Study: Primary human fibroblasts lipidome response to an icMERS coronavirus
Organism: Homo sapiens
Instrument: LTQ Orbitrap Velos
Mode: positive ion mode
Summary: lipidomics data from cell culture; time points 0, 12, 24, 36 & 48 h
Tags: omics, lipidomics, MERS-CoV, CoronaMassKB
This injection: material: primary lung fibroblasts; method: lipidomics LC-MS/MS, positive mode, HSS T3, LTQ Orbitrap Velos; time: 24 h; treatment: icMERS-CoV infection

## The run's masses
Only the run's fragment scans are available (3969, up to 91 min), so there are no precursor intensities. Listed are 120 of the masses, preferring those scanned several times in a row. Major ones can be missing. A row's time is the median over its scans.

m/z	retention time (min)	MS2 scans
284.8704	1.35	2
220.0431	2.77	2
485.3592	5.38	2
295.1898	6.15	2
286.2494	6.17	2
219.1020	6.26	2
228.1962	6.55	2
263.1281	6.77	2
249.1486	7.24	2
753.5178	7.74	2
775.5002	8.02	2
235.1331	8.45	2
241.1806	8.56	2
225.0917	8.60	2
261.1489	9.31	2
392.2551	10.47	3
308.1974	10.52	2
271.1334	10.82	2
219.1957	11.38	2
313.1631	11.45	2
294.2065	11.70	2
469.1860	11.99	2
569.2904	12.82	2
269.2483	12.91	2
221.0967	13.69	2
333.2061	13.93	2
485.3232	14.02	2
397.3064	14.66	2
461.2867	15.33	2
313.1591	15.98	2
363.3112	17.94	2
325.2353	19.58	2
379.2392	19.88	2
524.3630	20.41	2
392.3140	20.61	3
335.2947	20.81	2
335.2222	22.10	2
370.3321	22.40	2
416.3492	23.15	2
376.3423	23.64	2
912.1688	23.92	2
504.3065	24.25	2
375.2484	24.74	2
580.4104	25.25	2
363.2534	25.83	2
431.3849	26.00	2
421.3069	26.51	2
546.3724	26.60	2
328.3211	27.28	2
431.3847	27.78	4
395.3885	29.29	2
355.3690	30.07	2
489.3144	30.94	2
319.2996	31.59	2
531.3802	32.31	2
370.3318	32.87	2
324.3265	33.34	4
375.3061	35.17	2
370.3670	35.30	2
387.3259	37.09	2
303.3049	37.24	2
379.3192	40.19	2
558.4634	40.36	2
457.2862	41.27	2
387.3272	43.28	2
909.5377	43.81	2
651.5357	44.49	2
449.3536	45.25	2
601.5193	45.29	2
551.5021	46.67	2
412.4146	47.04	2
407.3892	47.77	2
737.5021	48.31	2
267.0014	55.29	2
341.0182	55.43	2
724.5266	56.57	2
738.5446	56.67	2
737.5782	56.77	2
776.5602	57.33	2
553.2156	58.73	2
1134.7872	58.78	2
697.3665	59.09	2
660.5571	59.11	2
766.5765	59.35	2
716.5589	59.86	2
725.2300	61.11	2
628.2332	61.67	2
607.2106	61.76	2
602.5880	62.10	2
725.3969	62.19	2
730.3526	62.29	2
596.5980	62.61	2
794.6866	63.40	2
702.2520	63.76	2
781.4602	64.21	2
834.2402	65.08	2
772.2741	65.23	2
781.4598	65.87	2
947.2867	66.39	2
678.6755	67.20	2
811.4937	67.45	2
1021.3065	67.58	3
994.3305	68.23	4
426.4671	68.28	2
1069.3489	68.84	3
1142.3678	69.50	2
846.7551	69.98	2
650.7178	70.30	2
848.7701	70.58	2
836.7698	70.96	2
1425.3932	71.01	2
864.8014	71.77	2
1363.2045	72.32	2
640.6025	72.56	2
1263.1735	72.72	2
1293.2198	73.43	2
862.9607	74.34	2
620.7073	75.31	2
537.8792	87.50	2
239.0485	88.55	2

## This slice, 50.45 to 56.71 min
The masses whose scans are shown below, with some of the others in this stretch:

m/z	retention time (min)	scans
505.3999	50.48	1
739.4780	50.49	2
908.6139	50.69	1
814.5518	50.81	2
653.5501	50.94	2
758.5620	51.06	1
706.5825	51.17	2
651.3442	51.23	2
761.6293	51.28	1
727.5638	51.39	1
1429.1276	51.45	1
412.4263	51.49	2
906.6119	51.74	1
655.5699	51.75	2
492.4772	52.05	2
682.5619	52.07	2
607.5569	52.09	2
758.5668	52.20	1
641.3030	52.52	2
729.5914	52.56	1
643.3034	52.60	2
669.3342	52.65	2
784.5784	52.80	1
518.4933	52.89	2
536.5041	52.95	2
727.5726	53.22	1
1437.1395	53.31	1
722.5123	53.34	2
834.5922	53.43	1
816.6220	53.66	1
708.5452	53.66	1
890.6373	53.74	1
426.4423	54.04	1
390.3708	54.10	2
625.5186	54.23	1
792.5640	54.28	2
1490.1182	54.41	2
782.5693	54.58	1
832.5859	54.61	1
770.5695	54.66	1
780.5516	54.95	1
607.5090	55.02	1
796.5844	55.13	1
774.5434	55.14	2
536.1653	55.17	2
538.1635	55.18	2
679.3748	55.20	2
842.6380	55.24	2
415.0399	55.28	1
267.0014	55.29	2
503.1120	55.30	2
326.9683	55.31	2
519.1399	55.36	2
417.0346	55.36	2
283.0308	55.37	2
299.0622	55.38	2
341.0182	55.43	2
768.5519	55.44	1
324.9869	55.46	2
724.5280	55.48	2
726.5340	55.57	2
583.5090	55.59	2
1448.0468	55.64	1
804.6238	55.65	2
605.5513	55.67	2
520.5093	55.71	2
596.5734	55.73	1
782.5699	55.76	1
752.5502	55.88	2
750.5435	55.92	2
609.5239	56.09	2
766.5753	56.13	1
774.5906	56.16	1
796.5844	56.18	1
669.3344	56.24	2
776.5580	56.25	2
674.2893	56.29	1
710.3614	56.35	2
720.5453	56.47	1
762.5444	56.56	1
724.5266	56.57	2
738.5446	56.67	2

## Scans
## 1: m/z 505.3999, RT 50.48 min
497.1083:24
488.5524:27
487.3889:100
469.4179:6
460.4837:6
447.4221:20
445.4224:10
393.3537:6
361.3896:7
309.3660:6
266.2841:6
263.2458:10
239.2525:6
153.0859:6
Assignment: Composition C30H53N2O4+; not identified further. Estimated probability 0.92.
Peak assignments: 266.2841 C18H36N+ | 393.3537 C29H45+ | 487.3889 C30H51N2O3+ (loss of H2O)

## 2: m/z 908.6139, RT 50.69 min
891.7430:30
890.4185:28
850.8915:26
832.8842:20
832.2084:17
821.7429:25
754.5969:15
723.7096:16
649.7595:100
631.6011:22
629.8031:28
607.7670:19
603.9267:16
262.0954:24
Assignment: Tentative composition C47H89NO13P+. The selected precursor is its M+2 isotope peak.

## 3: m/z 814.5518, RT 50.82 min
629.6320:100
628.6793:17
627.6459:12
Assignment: Tentative composition C44H79NO10P+. The selected precursor is its M+2 isotope peak.

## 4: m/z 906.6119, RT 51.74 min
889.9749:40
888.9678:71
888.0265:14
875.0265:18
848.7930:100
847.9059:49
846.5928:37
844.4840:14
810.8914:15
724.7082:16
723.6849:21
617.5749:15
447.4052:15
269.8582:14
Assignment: Tentative composition C47H89NO13P+. Another ion of the same compound would help confirm this. Some main peaks are unassigned, so the spectrum may be mixed.

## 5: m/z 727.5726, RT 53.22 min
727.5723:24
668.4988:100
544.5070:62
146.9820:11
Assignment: Likely formula C39H81N2O6P ([M+Na]+, ion C39H81N2NaO6P+). Estimated probability 0.94.
Peak assignments: 146.9820 C2H5NaO4P+ | 668.4988 C36H72NNaO6P+ (loss of C3H9N) | 727.5723 C39H81N2NaO6P+ (precursor)

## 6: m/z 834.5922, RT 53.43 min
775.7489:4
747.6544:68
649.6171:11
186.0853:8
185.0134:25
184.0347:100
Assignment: Tentative composition C48H83NO8P+. The selected precursor is its M+2 isotope peak.

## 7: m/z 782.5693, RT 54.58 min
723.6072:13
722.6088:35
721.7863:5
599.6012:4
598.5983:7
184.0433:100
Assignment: Tentative composition C44H81NO8P+. Estimated probability 0.86.

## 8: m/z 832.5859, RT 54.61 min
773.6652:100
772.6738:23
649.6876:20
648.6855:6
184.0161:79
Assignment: Tentative composition C48H83NO8P+. A better scan would help confirm this. Some main peaks are unassigned, so the spectrum may be mixed.

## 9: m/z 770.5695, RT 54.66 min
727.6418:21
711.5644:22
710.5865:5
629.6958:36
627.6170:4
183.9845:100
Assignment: Tentative composition C43H81NO8P+. Some main peaks are unassigned, so the spectrum may be mixed.

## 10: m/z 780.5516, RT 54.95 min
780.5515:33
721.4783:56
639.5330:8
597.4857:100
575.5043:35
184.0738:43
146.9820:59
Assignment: Composition C42H80NNaO8P+; not identified further. Estimated probability 0.99.
Peak assignments: 146.9820 C2H5NaO4P+ | 721.4783 C39H71NaO8P+ (loss of C3H9N) | 780.5515 C42H80NNaO8P+ (precursor)

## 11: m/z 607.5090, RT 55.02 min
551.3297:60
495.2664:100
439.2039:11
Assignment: Tentative composition C41H67O3+. Another ion of the same compound would help confirm this. Some main peaks are unassigned, so the spectrum may be mixed.

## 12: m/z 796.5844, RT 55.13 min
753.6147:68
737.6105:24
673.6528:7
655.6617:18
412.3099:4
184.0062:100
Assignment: Tentative composition C45H83NO8P+. A better scan would help confirm this.

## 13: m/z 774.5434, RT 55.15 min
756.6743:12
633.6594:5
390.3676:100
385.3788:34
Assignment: Composition C45H77NO7P+; not identified further. A better scan would help confirm this. Some main peaks are unassigned, so the spectrum may be mixed.

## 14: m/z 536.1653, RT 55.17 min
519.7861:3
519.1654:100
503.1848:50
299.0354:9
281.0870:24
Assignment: Likely siloxane background ion. A better scan would help confirm this. Estimated probability 0.93.

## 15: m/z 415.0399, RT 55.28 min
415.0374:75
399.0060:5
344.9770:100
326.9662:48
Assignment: Likely inorganic or metal-containing ion. Estimated probability 0.80.

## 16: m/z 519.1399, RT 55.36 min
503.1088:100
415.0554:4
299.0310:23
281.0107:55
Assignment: Likely siloxane background ion. A better scan would help confirm this. Estimated probability 0.93.

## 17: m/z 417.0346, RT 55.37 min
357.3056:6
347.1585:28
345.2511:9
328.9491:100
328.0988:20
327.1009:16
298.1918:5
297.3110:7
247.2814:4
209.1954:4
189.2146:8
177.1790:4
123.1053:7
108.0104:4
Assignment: Likely inorganic or metal-containing ion. A better scan would help confirm this. Estimated probability 0.78.

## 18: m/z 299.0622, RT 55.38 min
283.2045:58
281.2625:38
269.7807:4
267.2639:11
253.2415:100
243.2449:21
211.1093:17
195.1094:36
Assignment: Tentative composition C12H16N2O3PS+. A better scan would help confirm this. Some main peaks are unassigned, so the spectrum may be mixed.

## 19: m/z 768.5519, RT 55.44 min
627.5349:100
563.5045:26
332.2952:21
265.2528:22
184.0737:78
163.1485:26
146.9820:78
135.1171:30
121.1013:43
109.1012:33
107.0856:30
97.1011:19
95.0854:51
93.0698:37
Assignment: Composition C43H79NO8P+; not identified further. Estimated probability 0.94. Class: Glycerophospholipids.
Peak assignments: 93.0698 C7H9+ | 95.0854 C7H11+ | 97.1011 C7H13+ | 107.0856 C8H11+ | 109.1012 C8H13+ | 121.1013 C9H13+ | 135.1171 C10H15+ | 163.1485 C12H19+ | 184.0737 C5H15NO4P+ | 265.2528 C18H33O+ | 332.2952 C22H38NO+ | 563.5045 C36H67O4+ | 627.5349 C41H71O4+

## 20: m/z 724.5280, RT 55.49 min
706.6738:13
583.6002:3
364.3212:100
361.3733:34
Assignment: Composition C41H75NO7P+; not identified further. A better scan would help confirm this. Estimated probability 0.98.
Peak assignments: 364.3212 C23H42NO2+

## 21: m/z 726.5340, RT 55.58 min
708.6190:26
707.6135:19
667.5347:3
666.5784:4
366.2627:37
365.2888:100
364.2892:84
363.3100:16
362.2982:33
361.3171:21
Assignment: Tentative composition C41H75NO7P+. The selected precursor is its M+2 isotope peak. Estimated probability 0.58.

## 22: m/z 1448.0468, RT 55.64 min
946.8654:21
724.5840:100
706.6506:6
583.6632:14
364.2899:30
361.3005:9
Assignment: Tentative composition C82H149N2O14P2+. Another ion of the same compound would help confirm this. Some main peaks are unassigned, so the spectrum may be mixed.

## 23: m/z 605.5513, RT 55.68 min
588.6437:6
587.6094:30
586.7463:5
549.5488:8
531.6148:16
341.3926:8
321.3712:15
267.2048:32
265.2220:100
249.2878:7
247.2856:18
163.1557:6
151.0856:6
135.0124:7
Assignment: Tentative composition C39H73O4+. Some main peaks are unassigned, so the spectrum may be mixed.

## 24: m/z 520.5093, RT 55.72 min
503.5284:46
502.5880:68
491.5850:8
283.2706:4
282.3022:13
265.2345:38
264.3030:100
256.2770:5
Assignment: Composition C34H66NO2+; not identified further. A better scan would help confirm this. Some main peaks are unassigned, so the spectrum may be mixed.

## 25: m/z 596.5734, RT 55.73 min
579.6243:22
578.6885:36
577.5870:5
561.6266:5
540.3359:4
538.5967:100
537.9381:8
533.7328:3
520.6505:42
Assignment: Likely inorganic or metal-containing ion. Estimated probability 0.65.

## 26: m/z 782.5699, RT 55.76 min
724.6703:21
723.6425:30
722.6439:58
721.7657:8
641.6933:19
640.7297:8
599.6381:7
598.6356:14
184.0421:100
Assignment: Tentative composition C44H81NO8P+. A better scan would help confirm this. Some main peaks are unassigned, so the spectrum may be mixed.

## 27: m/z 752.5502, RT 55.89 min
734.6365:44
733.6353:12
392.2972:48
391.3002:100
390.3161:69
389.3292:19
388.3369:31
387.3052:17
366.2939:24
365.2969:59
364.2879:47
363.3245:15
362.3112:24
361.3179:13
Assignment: Composition C43H77NO7P+; not identified further. Estimated probability 0.92. Class: Glycerophospholipids. The selected precursor is its M+2 isotope peak.

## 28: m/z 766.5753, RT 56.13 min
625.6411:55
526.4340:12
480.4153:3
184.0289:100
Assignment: Tentative composition C44H81NO7P+. A better scan would help confirm this. Estimated probability 0.72.
Peak assignments: 184.0289 C8H9O3P+•

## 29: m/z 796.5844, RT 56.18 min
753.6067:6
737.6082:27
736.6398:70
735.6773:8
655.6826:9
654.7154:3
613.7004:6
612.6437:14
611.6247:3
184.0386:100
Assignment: Likely formula C45H82NO8P ([M+H]+, ion C45H83NO8P+). Estimated probability 0.85.
Peak assignments: 184.0386 C11H6NO2+ | 612.6437 C43H82N+

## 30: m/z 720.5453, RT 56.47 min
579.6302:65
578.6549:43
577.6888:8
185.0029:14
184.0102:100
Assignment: Tentative composition C39H77NO8P+. The selected precursor is its M+2 isotope peak.

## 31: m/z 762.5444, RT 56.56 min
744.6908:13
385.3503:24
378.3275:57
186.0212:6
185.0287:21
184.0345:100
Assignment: Composition C44H77NO7P+; not identified further. A better scan would help confirm this. Some main peaks are unassigned, so the spectrum may be mixed.

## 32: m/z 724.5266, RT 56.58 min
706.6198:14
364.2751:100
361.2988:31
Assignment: Composition C41H75NO7P+; not identified further. A better scan would help confirm this. Estimated probability 0.98.
Peak assignments: 361.2988 C23H39NO2+•

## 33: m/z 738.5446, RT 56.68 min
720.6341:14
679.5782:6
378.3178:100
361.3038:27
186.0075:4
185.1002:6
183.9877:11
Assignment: Tentative composition C42H77NO7P+. A better scan would help confirm this.

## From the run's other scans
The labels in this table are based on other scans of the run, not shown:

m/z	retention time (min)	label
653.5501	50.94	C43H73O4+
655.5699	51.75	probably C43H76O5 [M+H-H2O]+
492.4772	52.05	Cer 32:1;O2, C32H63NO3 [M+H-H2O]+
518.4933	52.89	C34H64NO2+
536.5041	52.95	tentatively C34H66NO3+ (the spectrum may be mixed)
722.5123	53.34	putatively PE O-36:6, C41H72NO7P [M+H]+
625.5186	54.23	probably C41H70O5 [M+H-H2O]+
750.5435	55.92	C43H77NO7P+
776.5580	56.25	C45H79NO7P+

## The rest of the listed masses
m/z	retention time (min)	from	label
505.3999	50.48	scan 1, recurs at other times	C30H53N2O4+ (perhaps background, or a peak's tail)
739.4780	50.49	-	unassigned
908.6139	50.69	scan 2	perhaps an isotope peak of C47H89NO13P+
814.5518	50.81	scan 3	perhaps an isotope peak of C44H79NO10P+
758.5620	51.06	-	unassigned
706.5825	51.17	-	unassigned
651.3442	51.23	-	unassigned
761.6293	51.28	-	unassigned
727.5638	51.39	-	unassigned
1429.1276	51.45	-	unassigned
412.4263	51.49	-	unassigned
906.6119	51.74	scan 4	tentatively C47H89NO13P+ (the spectrum may be mixed)
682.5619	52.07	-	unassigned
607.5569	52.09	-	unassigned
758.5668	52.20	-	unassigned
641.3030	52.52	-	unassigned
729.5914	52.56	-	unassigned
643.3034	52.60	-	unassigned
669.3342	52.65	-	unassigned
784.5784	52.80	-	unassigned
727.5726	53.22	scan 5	probably C39H81N2O6P [M+Na]+
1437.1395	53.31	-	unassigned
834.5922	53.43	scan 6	perhaps an isotope peak of C48H83NO8P+
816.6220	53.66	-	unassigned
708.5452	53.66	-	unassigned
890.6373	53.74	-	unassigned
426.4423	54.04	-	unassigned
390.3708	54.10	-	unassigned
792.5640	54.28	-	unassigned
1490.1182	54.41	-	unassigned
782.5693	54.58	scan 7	tentatively C44H81NO8P+
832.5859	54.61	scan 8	tentatively C48H83NO8P+ (the spectrum may be mixed)
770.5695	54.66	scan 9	tentatively C43H81NO8P+ (the spectrum may be mixed)
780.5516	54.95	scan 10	C42H80NNaO8P+
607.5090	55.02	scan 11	tentatively C41H67O3+ (the spectrum may be mixed)
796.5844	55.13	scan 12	tentatively C45H83NO8P+
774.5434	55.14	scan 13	probably C45H77NO7P+ (the spectrum may be mixed)
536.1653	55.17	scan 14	probably a siloxane background ion
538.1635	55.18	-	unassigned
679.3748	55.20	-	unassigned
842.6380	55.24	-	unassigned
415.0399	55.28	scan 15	probably an inorganic or metal-containing ion
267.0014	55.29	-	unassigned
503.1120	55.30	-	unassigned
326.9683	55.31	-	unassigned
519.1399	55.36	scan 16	probably a siloxane background ion
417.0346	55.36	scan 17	probably an inorganic or metal-containing ion
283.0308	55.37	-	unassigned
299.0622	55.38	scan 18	tentatively C12H16N2O3PS+ (the spectrum may be mixed)
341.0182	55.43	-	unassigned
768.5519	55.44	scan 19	C43H79NO8P+
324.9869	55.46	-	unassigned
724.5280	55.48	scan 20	probably C41H75NO7P+
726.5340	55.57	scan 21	perhaps an isotope peak of C41H75NO7P+
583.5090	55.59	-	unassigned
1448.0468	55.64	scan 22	tentatively C82H149N2O14P2+ (the spectrum may be mixed)
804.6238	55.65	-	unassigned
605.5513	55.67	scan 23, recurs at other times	tentatively C39H73O4+ (the spectrum may be mixed) (perhaps background, or a peak's tail)
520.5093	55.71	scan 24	probably C34H66NO2+ (the spectrum may be mixed)
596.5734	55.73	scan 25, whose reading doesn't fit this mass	unassigned
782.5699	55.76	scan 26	tentatively C44H81NO8P+ (the spectrum may be mixed)
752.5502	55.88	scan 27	perhaps an isotope peak of C43H77NO7P+
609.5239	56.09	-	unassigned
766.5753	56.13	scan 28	tentatively C44H81NO7P+
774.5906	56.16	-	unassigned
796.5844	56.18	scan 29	probably C45H82NO8P [M+H]+
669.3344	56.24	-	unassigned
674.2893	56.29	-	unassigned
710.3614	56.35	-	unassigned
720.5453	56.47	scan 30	perhaps an isotope peak of C39H77NO8P+
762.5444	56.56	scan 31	probably C44H77NO7P+ (the spectrum may be mixed)
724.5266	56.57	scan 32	probably C41H75NO7P+
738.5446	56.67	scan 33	tentatively C42H77NO7P+